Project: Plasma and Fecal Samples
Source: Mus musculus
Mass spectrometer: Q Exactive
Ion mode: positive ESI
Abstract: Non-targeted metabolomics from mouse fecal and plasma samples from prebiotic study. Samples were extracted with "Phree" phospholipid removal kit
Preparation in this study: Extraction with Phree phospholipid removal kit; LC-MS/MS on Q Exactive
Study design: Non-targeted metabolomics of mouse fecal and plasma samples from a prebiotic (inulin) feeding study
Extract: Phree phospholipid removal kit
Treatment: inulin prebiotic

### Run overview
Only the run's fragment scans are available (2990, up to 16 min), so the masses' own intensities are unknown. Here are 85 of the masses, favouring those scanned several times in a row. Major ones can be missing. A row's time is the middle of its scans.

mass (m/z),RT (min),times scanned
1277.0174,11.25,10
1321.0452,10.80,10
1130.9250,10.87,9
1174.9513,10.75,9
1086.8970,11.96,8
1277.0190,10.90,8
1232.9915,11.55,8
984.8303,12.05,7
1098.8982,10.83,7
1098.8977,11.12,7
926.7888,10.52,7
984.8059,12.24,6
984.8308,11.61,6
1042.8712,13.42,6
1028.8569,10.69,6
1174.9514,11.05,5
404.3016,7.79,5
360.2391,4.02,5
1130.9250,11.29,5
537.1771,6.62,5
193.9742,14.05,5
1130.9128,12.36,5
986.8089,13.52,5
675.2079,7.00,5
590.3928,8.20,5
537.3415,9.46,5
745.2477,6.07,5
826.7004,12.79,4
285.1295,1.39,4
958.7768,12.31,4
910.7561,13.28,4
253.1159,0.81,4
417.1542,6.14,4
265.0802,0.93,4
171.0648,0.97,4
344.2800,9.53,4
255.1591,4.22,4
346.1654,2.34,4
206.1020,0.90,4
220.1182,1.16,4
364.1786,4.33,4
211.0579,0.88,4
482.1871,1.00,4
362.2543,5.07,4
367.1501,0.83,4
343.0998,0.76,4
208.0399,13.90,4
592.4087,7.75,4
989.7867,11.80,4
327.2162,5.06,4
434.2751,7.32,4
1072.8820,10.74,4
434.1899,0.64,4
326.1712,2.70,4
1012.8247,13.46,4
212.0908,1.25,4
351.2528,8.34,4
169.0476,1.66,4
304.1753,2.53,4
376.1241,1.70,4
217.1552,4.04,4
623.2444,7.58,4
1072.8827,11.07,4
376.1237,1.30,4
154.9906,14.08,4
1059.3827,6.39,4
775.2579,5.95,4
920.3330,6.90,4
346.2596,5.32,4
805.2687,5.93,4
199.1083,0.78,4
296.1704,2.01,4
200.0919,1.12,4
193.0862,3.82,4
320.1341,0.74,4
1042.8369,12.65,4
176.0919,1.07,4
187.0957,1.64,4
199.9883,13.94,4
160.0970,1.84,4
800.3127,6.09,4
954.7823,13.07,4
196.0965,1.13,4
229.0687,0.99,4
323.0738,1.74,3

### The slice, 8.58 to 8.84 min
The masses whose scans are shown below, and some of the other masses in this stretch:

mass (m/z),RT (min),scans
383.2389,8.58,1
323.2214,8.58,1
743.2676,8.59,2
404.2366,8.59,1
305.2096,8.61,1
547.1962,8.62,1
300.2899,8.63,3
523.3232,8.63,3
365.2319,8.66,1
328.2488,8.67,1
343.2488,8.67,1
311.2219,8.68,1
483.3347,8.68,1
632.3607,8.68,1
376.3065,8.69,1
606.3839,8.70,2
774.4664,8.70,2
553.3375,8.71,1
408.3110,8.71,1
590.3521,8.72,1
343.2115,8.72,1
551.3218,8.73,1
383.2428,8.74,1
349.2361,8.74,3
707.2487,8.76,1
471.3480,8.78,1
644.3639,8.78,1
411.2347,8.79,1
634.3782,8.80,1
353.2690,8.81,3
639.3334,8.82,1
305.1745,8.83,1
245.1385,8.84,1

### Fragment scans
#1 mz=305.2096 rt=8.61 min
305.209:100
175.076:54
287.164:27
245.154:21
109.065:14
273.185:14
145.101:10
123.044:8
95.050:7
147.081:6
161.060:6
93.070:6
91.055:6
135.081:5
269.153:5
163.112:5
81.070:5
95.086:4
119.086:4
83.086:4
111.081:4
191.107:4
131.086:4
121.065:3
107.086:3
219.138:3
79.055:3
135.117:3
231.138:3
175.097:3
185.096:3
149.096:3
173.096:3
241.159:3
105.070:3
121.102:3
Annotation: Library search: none. No formula scored well. Precursor loses CH4O to 273.185. Low-mass fragments fit 163.112 C11H15O+, 149.096 C10H13O+, 145.101 C11H13+, 135.117 C10H15+, 135.081 C9H11O+, 131.086 C10H11+, 123.044 C7H7O2+, 121.102 C9H13+, 121.065 C8H9O+, 119.086 C9H11+, 111.081 C7H11O+, 109.065 C7H9O+, 107.086 C8H11+, 105.070 C8H9+, 95.086 C7H11+, 95.050 C6H7O+, 93.070 C7H9+, 91.055 C7H7+, 83.086 C6H11+, 81.070 C6H9+, 79.055 C6H7+.

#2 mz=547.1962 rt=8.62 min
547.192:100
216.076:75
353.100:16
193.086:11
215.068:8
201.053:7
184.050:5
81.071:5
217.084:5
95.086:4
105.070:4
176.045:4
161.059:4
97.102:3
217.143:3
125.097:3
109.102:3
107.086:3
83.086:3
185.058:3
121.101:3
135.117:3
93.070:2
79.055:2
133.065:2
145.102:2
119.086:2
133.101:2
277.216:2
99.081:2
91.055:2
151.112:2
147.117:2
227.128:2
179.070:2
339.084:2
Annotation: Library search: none. No formula scored well. Low-mass fragments fit 105.070 C8H9+, 95.086 C7H11+, 81.071 C6H9+.

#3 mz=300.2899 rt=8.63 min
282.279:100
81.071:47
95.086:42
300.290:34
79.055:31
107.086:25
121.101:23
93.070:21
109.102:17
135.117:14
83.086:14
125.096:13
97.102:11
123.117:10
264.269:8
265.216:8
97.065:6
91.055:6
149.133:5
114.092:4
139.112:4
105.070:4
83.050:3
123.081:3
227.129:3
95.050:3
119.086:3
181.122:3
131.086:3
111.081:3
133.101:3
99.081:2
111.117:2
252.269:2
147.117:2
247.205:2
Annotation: Likely formula C18H37NO2 ([M+H]+, ion C18H38NO2+). Confidence 0.93.
Fragment ions: 79.055 C6H7+; 81.071 C6H9+; 83.086 C6H11+; 91.055 C7H7+; 93.070 C7H9+; 95.086 C7H11+; 97.065 C6H9O+; 97.102 C7H13+; 107.086 C8H11+; 109.102 C8H13+; 121.101 C9H13+; 123.117 C9H15+; 125.096 C8H13O+; 135.117 C10H15+; 149.133 C11H17+; 264.269 C18H34N+ (loss of 2 H2O); 282.279 C18H36NO+ (loss of H2O); 300.290 C18H38NO2+ precursor

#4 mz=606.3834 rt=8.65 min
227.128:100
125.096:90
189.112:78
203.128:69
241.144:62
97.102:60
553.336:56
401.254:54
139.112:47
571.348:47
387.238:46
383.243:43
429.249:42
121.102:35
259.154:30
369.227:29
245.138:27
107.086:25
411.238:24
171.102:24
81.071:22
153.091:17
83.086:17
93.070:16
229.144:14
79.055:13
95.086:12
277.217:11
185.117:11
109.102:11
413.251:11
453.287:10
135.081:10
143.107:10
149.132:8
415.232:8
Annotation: Tentative composition C30H56NO11+.
Fragment ions: 79.055 C6H7+; 81.071 C6H9+; 83.086 C6H11+; 93.070 C7H9+; 95.086 C7H11+; 97.102 C7H13+; 107.086 C8H11+; 109.102 C8H13+; 121.102 C9H13+; 125.096 C8H13O+; 135.081 C9H11O+; 139.112 C9H15O+; 143.107 C8H15O2+; 149.132 C11H17+; 153.091 C9H13O2+; 171.102 C9H15O3+; 185.117 C10H17O3+; 189.112 C9H17O4+; 203.128 C10H19O4+; 227.128 C12H19O4+; 229.144 C12H21O4+; 241.144 C13H21O4+; 245.138 C12H21O5+; 259.154 C13H23O5+; 277.217 C18H29O2+; 369.227 C20H33O6+; 383.243 C21H35O6+; 387.238 C20H35O7+; 401.254 C21H37O7+; 415.232 C21H35O8+ (loss of C9H21NO3); 429.249 C22H37O8+ (loss of C8H19NO3); 553.336 C30H49O9+ (loss of 2 H2O + NH3); 571.348 C30H51O10+ (loss of H2O + NH3)

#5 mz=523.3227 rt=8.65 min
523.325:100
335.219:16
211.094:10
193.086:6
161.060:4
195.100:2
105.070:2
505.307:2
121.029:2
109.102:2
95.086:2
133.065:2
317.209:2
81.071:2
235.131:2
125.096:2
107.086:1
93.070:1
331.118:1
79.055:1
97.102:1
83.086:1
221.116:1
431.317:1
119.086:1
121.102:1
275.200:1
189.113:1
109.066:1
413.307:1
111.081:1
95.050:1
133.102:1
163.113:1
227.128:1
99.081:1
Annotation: Likely formula C27H48O8 ([M+Na]+, ion C27H48NaO8+). A better scan would help confirm this. Confidence 0.71.
Fragment ions: 79.055 C6H7+; 81.071 C6H9+; 83.086 C6H11+; 93.070 C7H9+; 95.050 C6H7O+; 95.086 C7H11+; 97.102 C7H13+; 105.070 C8H9+; 107.086 C8H11+; 109.066 C7H9O+; 109.102 C8H13+; 111.081 C7H11O+; 119.086 C9H11+; 121.029 C7H5O2+; 121.102 C9H13+; 125.096 C8H13O+; 133.065 C9H9O+; 133.102 C10H13+; 161.060 C10H9O2+; 189.113 C9H17O4+; 193.086 C11H13O3+; 195.100 C9H16NaO3+; 211.094 C9H16NaO4+; 221.116 C11H18NaO3+; 235.131 C12H20NaO3+; 317.209 C18H30NaO3+; 335.219 C18H32NaO4+ (loss of C9H16O4); 431.317 C27H43O4+; 523.325 C27H48NaO8+ precursor

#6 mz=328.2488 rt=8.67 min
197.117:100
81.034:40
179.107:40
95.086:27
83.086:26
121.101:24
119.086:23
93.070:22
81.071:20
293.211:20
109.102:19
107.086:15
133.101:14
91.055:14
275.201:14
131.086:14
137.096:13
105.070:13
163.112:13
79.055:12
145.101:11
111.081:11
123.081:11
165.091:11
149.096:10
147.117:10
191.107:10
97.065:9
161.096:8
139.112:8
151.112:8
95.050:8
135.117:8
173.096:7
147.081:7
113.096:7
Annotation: Tentative composition C18H34NO4+. Confidence 0.82.
Fragment ions: 79.055 C6H7+; 81.034 C5H5O+; 81.071 C6H9+; 83.086 C6H11+; 91.055 C7H7+; 93.070 C7H9+; 95.050 C6H7O+; 95.086 C7H11+; 97.065 C6H9O+; 105.070 C8H9+; 107.086 C8H11+; 109.102 C8H13+; 111.081 C7H11O+; 113.096 C7H13O+; 119.086 C9H11+; 121.101 C9H13+; 123.081 C8H11O+; 131.086 C10H11+; 133.101 C10H13+; 135.117 C10H15+ (loss of C8H19NO4); 137.096 C9H13O+ (loss of C9H21NO3); 139.112 C9H15O+ (loss of C9H19NO3); 145.101 C11H13+; 147.081 C10H11O+; 147.117 C11H15+; 149.096 C10H13O+; 151.112 C10H15O+ (loss of C8H19NO3); 161.096 C11H13O+; 163.112 C11H15O+; 165.091 C10H13O2+; 173.096 C12H13O+; 179.107 C11H15O2+; 197.117 C11H17O3+ (loss of C7H17NO); 275.201 C18H27O2+ (loss of 2 H2O + NH3); 293.211 C18H29O3+ (loss of H2O + NH3)

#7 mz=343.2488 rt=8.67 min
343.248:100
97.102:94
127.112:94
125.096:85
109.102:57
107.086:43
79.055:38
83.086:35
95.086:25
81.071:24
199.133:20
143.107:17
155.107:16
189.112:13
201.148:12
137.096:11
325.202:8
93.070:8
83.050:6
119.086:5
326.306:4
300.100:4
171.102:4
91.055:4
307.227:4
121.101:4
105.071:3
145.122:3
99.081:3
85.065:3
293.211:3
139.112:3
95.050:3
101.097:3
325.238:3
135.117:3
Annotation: Tentative composition C19H35O5+.
Fragment ions: 79.055 C6H7+; 81.071 C6H9+; 83.050 C5H7O+; 83.086 C6H11+; 91.055 C7H7+; 93.070 C7H9+; 95.086 C7H11+; 97.102 C7H13+; 107.086 C8H11+; 109.102 C8H13+; 119.086 C9H11+; 125.096 C8H13O+; 127.112 C8H15O+; 137.096 C9H13O+; 143.107 C8H15O2+; 155.107 C9H15O2+ (loss of C10H20O3); 171.102 C9H15O3+ (loss of C10H20O2); 189.112 C9H17O4+ (loss of C10H18O); 199.133 C11H19O3+ (loss of C8H16O2); 201.148 C11H21O3+ (loss of C8H14O2); 343.248 C19H35O5+ precursor

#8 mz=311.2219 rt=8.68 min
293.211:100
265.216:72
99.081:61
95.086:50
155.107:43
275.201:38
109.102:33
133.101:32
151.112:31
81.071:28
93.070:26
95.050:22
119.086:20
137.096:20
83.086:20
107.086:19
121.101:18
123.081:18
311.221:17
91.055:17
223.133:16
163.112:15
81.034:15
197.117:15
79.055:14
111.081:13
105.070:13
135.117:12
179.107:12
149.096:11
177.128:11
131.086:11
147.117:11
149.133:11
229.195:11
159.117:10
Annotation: Composition C18H31O4+; not identified further. Confidence 1.00.
Fragment ions: 79.055 C6H7+; 81.034 C5H5O+; 81.071 C6H9+; 83.086 C6H11+; 91.055 C7H7+; 93.070 C7H9+; 95.050 C6H7O+; 95.086 C7H11+; 99.081 C6H11O+; 105.070 C8H9+; 107.086 C8H11+; 109.102 C8H13+; 111.081 C7H11O+; 119.086 C9H11+ (loss of C9H20O4); 121.101 C9H13+ (loss of C9H18O4); 123.081 C8H11O+ (loss of C10H20O3); 131.086 C10H11+; 133.101 C10H13+ (loss of C8H18O4); 135.117 C10H15+ (loss of C8H16O4); 137.096 C9H13O+ (loss of C9H18O3); 147.117 C11H15+ (loss of C7H16O4); 149.096 C10H13O+ (loss of C8H18O3); 149.133 C11H17+ (loss of C7H14O4); 151.112 C10H15O+ (loss of C8H16O3); 155.107 C9H15O2+ (loss of C9H16O2); 159.117 C12H15+; 163.112 C11H15O+ (loss of C7H16O3); 177.128 C12H17O+ (loss of C6H14O3); 179.107 C11H15O2+ (loss of C7H16O2); 197.117 C11H17O3+ (loss of C7H14O); 223.133 C13H19O3+ (loss of C5H12O); 229.195 C17H25+; 265.216 C17H29O2+ (loss of CH2O2); 275.201 C18H27O2+ (loss of 2 H2O); 293.211 C18H29O3+ (loss of H2O); 311.221 C18H31O4+ precursor

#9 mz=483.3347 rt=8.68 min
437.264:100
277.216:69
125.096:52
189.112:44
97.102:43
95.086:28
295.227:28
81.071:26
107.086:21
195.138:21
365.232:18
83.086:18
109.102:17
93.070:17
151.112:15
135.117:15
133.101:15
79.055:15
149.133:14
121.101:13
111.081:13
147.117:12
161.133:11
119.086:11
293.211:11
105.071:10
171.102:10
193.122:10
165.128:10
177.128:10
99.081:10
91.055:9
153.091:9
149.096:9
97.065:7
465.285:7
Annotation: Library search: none. No formula scored well. Low-mass fragments fit 171.102 C9H15O3+, 165.128 C11H17O+, 161.133 C12H17+, 151.112 C10H15O+, 149.133 C11H17+, 149.096 C10H13O+, 147.117 C11H15+, 135.117 C10H15+, 133.101 C10H13+, 125.096 C8H13O+, 121.101 C9H13+, 119.086 C9H11+, 111.081 C7H11O+, 109.102 C8H13+, 107.086 C8H11+, 105.071 C8H9+, 99.081 C6H11O+, 97.102 C7H13+, 97.065 C6H9O+, 95.086 C7H11+, 93.070 C7H9+, 91.055 C7H7+, 83.086 C6H11+, 81.071 C6H9+, 79.055 C6H7+.

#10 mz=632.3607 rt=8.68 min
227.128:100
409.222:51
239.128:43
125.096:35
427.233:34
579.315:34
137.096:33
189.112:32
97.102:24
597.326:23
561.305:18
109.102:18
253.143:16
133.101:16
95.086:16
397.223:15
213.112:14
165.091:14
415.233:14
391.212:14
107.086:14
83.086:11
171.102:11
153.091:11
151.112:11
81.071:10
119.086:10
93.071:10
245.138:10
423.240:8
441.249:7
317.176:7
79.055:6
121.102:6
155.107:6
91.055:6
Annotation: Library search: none. No formula scored well. Precursor loses H2O + NH3 to 597.326. Low-mass fragments fit 171.102 C9H15O3+, 155.107 C9H15O2+, 151.112 C10H15O+, 137.096 C9H13O+, 133.101 C10H13+, 125.096 C8H13O+, 121.102 C9H13+, 119.086 C9H11+, 109.102 C8H13+, 107.086 C8H11+, 97.102 C7H13+, 95.086 C7H11+, 93.071 C7H9+, 91.055 C7H7+, 83.086 C6H11+, 81.071 C6H9+, 79.055 C6H7+.

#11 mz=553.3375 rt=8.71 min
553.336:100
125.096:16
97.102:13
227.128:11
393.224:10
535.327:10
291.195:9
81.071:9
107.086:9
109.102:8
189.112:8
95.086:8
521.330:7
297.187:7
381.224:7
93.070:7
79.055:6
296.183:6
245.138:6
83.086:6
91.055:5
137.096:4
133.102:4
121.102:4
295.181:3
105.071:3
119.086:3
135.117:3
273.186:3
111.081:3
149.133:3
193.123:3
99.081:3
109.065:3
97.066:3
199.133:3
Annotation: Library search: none. No formula scored well. Precursor loses H2O to 535.327. Low-mass fragments fit 149.133 C11H17+, 137.096 C9H13O+, 135.117 C10H15+, 133.102 C10H13+, 125.096 C8H13O+, 121.102 C9H13+, 119.086 C9H11+, 111.081 C7H11O+, 109.102 C8H13+, 109.065 C7H9O+, 107.086 C8H11+, 105.071 C8H9+, 99.081 C6H11O+, 97.102 C7H13+, 97.066 C6H9O+, 95.086 C7H11+, 93.070 C7H9+, 91.055 C7H7+, 83.086 C6H11+, 81.071 C6H9+, 79.055 C6H7+.

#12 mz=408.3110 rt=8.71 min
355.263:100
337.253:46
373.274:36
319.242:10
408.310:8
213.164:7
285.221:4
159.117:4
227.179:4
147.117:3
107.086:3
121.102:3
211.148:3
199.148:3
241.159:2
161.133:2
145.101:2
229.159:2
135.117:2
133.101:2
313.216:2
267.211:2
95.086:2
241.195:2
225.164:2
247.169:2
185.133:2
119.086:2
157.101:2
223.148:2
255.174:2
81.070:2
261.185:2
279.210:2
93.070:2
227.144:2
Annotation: Likely formula C24H38O4 ([M+NH4]+, ion C24H42NO4+). Confidence 0.93.
Chance of each structure for C24H38O4 [M+NH4]+: 12alpha-hydroxy-3-oxo-5beta-cholan-24-oate, CC(CCC(=O)O)C1CCC2C3CCC4CC(=O)CCC4(C)C3CC(O)C12C (0.28); 7alpha-hydroxy-3-oxo-5beta-cholan-24-oate, CC(CCC(=O)O)C1CCC2C3C(O)CC4CC(=O)CCC4(C)C3CCC12C (0.21); CC(CCC(=O)O)C1CCC2C3CC(=O)C4CC(O)CCC4(C)C3CCC12C (0.03); none of these (0.48)
Fragment ions: 213.164 C16H21+; 319.242 C24H31+; 337.253 C24H33O+; 355.263 C24H35O2+ (loss of 2 H2O + NH3); 373.274 C24H37O3+ (loss of H2O + NH3); 408.310 C24H42NO4+ precursor

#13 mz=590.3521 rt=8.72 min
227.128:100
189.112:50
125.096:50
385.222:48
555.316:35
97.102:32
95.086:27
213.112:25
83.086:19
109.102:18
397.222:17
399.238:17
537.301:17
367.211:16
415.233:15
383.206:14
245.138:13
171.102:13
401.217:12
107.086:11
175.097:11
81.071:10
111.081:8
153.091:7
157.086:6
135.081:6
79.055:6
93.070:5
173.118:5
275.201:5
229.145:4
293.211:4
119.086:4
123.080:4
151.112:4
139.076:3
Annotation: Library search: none. Tentative formulas, best first: C29H52NO11+, score 0.16. Precursor loses H2O + NH3 to 555.316. Low-mass fragments fit 173.118 C9H17O3+, 171.102 C9H15O3+, 157.086 C8H13O3+, 135.081 C9H11O+, 125.096 C8H13O+, 111.081 C7H11O+, 109.102 C8H13+, 107.086 C8H11+, 97.102 C7H13+, 95.086 C7H11+, 93.070 C7H9+, 83.086 C6H11+, 81.071 C6H9+, 79.055 C6H7+.

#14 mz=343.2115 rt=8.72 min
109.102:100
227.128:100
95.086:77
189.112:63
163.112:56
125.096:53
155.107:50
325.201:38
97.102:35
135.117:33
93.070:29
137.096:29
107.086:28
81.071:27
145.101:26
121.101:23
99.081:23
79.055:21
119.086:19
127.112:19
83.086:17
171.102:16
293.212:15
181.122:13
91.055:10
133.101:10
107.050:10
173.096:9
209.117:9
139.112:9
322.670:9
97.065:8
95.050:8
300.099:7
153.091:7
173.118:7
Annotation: Composition C18H31O6+; not identified further. Confidence 0.96.
Fragment ions: 79.055 C6H7+; 81.071 C6H9+; 83.086 C6H11+; 91.055 C7H7+; 93.070 C7H9+; 95.050 C6H7O+; 95.086 C7H11+; 97.065 C6H9O+; 97.102 C7H13+; 99.081 C6H11O+; 107.050 C7H7O+; 107.086 C8H11+; 109.102 C8H13+; 119.086 C9H11+; 121.101 C9H13+; 125.096 C8H13O+; 127.112 C8H15O+; 133.101 C10H13+; 135.117 C10H15+; 137.096 C9H13O+; 139.112 C9H15O+; 145.101 C11H13+; 153.091 C9H13O2+ (loss of C9H18O4); 155.107 C9H15O2+ (loss of C9H16O4); 163.112 C11H15O+ (loss of C7H16O5); 171.102 C9H15O3+ (loss of C9H16O3); 173.096 C12H13O+; 173.118 C9H17O3+ (loss of C9H14O3); 181.122 C11H17O2+ (loss of C7H14O4); 189.112 C9H17O4+ (loss of C9H14O2); 209.117 C12H17O3+ (loss of C6H14O3); 227.128 C12H19O4+ (loss of C6H12O2); 325.201 C18H29O5+ (loss of H2O)

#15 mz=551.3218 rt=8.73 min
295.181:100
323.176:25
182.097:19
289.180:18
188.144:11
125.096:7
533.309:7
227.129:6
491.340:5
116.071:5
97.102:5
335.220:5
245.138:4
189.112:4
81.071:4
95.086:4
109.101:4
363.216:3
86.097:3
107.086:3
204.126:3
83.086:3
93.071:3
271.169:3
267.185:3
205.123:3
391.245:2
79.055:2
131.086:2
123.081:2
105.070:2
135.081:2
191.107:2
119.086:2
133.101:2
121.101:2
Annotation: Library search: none. No formula scored well. Low-mass fragments fit 125.096 C8H13O+, 116.071 C5H10NO2+.

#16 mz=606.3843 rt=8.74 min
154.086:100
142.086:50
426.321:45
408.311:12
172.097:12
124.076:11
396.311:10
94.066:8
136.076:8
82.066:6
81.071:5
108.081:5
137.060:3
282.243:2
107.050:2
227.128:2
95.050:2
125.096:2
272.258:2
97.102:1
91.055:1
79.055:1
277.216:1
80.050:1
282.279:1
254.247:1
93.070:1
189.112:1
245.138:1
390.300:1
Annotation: Tentative composition C30H56NO11+. A better scan would help confirm this. Confidence 0.84.
Fragment ions: 81.071 C6H9+; 154.086 C8H12NO2+; 172.097 C8H14NO3+; 396.311 C23H42NO4+; 408.311 C24H42NO4+ (loss of C6H14O7); 426.321 C24H44NO5+ (loss of C6H12O6)

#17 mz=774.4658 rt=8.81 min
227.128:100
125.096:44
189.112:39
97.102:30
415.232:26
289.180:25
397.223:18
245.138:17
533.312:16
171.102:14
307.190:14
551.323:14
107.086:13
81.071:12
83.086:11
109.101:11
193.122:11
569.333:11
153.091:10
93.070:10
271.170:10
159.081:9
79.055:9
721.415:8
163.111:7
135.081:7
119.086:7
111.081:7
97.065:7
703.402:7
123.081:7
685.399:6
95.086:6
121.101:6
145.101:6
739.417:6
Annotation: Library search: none. No formula scored well. Low-mass fragments fit 171.102 C9H15O3+, 145.101 C11H13+, 135.081 C9H11O+, 125.096 C8H13O+, 123.081 C8H11O+, 121.101 C9H13+, 119.086 C9H11+, 111.081 C7H11O+, 109.101 C8H13+, 107.086 C8H11+, 97.102 C7H13+, 97.065 C6H9O+, 95.086 C7H11+, 93.070 C7H9+, 83.086 C6H11+, 81.071 C6H9+, 79.055 C6H7+.

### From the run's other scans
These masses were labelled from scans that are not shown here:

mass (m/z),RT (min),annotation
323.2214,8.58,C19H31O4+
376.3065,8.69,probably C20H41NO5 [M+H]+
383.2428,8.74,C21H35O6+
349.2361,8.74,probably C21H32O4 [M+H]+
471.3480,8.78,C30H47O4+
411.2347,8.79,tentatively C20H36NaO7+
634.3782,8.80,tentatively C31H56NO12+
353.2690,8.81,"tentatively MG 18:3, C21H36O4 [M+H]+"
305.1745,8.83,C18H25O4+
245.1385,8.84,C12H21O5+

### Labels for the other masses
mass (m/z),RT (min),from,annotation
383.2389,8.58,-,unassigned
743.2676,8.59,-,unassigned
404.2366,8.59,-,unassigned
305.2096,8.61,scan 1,unassigned
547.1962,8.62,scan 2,unassigned
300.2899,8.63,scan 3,probably C18H37NO2 [M+H]+
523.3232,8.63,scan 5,probably C27H48O8 [M+Na]+
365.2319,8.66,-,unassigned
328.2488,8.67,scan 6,tentatively C18H34NO4+
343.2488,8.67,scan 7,tentatively C19H35O5+
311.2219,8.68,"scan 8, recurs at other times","C18H31O4+ (perhaps background, or a peak's tail)"
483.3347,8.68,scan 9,unassigned
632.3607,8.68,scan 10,unassigned
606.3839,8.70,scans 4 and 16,tentatively C30H56NO11+
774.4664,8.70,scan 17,unassigned
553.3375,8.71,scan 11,unassigned
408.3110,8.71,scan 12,probably C24H38O4 [M+NH4]+
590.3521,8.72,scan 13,unassigned
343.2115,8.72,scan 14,C18H31O6+
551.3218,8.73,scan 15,unassigned
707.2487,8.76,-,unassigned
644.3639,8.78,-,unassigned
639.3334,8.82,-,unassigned